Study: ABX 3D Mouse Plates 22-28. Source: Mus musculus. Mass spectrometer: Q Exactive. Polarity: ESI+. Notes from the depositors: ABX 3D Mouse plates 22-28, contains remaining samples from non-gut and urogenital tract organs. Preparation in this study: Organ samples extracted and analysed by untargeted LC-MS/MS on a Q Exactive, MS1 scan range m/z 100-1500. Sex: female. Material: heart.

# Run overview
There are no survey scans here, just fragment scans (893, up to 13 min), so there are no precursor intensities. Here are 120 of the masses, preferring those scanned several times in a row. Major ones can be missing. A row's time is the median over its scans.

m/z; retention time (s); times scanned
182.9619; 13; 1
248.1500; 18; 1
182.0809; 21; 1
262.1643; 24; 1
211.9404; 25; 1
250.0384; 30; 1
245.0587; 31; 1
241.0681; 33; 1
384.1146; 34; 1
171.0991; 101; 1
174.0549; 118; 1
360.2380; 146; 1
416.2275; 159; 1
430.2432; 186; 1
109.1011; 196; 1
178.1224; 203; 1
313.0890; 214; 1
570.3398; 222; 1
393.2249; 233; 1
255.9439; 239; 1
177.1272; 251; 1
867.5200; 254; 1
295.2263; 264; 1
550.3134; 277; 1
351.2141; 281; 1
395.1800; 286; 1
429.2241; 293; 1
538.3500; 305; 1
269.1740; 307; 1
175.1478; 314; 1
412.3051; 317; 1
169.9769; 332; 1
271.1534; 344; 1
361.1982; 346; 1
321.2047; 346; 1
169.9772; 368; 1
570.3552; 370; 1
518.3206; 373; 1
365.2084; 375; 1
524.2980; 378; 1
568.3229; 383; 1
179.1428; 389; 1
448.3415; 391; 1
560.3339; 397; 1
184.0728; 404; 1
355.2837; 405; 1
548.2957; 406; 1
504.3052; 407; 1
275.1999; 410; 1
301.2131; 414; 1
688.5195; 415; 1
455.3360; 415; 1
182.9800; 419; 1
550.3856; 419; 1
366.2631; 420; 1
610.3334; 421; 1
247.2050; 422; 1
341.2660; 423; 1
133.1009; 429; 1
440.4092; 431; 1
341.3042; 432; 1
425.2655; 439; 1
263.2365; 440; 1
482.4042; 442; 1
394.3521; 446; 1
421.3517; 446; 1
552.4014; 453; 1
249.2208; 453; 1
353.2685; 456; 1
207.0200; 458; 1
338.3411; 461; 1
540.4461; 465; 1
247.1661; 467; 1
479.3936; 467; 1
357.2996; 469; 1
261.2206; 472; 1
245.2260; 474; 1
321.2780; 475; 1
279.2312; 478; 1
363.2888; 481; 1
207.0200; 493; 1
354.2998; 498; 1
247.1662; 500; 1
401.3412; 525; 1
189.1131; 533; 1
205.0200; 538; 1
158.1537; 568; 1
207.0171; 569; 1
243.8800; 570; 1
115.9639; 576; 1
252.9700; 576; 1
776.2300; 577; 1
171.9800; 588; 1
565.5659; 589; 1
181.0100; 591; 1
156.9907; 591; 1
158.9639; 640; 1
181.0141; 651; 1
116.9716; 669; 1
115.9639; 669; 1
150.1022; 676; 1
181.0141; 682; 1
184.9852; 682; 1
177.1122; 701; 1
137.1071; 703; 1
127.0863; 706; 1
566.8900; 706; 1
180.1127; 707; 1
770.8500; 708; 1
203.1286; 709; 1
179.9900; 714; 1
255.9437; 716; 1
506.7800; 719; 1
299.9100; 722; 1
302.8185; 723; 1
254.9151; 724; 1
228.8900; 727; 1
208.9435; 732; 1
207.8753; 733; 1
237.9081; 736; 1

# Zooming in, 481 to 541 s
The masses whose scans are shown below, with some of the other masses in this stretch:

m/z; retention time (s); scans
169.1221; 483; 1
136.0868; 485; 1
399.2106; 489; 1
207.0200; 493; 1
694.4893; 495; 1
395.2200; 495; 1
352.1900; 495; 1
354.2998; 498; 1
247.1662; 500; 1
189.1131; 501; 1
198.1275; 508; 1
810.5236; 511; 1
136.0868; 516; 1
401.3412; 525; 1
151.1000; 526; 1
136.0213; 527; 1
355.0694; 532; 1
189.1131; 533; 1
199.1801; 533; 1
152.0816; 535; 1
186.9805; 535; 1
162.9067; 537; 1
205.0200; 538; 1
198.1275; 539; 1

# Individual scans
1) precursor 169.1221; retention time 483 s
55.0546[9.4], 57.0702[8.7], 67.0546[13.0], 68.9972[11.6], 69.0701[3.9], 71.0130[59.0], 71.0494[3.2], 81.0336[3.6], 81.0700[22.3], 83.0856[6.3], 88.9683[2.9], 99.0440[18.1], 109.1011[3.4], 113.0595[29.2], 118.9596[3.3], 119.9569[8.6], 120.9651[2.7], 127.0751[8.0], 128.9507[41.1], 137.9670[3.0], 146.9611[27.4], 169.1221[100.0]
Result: Likely formula C10H16O2 ([M+H]+, ion C10H17O2+). Estimated probability 0.94.
Candidates for C10H16O2 [M+H]+, with the chance of each:
- dec-1-ene-1,3-dione, CCCCCCCC(=O)C=C=O 21%
- 4-heptyloxet-2-one, CCCCCCCC1=CC(=O)O1 4%
- 3-octylideneoxiran-2-one, CCCCCCCC=C1OC1=O 3%
- other 72%

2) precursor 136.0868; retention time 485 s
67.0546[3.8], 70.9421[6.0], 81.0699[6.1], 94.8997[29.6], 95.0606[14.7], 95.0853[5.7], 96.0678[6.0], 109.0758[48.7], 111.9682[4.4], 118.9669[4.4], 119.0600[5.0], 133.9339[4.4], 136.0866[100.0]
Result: Composition C7H10N3+; not identified further. Estimated probability 1.00.

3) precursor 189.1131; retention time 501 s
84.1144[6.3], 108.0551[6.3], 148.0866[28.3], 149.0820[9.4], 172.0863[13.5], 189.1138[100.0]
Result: Composition C10H13N4+; not identified further. Estimated probability 0.99.

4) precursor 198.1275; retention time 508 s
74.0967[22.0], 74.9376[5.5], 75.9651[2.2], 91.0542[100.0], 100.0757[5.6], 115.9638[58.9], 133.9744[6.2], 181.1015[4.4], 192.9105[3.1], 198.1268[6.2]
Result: Composition C14H16N+; not identified further. Estimated probability 0.97. Likely class: Benzene and substituted derivatives.

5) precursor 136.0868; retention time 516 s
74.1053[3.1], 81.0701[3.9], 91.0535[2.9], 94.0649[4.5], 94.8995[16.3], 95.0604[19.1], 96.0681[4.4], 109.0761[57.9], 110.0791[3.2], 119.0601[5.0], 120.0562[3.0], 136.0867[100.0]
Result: Composition C7H10N3+; not identified further. Estimated probability 1.00.

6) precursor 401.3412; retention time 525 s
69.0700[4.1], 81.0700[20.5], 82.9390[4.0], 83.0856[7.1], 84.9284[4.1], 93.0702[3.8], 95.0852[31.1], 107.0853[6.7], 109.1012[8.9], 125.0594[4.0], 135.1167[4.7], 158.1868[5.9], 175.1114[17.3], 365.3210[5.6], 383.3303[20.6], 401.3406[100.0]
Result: Composition C27H45O2+; not identified further. Estimated probability 1.00. Likely class: Steroids and steroid derivatives.

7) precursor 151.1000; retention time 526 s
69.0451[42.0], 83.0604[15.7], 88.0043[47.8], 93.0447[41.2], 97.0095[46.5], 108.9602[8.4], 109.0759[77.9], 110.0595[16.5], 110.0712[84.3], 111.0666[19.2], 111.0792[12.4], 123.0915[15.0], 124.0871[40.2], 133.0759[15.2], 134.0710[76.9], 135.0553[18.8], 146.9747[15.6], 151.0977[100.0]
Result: Composition C7H11N4+; not identified further. Estimated probability 0.92.

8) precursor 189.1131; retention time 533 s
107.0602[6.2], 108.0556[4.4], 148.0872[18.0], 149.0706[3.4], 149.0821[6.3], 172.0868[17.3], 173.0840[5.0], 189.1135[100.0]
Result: Composition C10H13N4+; not identified further. Estimated probability 1.00.

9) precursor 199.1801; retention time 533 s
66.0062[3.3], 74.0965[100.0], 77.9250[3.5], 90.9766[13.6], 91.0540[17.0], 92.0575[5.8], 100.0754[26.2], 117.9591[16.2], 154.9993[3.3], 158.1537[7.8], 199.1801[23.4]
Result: Likely formula C11H22N2O ([M+H]+, ion C11H23N2O+). Estimated probability 0.93. Likely class: Organic carbonic acids and derivatives.
Candidates for C11H22N2O [M+H]+, with the chance of each:
- 3-cyclohexyl-1,1-diethylurea, CCN(CC)C(=O)NC1CCCCC1 38%
- other 62%

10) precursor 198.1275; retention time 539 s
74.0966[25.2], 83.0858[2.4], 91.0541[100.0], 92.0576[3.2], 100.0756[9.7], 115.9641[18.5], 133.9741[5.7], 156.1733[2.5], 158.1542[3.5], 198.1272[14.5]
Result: Composition C14H16N+; not identified further. Estimated probability 1.00. Likely class: Benzene and substituted derivatives.

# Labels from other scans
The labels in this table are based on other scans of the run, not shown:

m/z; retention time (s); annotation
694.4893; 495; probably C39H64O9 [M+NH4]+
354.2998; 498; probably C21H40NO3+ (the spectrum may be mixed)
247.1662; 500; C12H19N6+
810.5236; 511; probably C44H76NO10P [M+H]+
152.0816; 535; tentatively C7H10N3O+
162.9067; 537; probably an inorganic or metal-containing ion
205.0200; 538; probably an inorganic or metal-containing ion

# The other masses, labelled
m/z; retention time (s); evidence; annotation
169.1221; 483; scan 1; probably C10H16O2 [M+H]+
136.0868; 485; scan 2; C7H10N3+
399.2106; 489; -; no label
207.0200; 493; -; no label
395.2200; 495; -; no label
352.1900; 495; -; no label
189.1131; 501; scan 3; C10H13N4+
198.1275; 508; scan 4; C14H16N+
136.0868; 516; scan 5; C7H10N3+
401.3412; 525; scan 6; C27H45O2+
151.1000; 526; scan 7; C7H11N4+
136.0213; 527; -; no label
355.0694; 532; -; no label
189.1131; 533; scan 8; C10H13N4+
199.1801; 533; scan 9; probably C11H22N2O [M+H]+
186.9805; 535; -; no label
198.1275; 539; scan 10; C14H16N+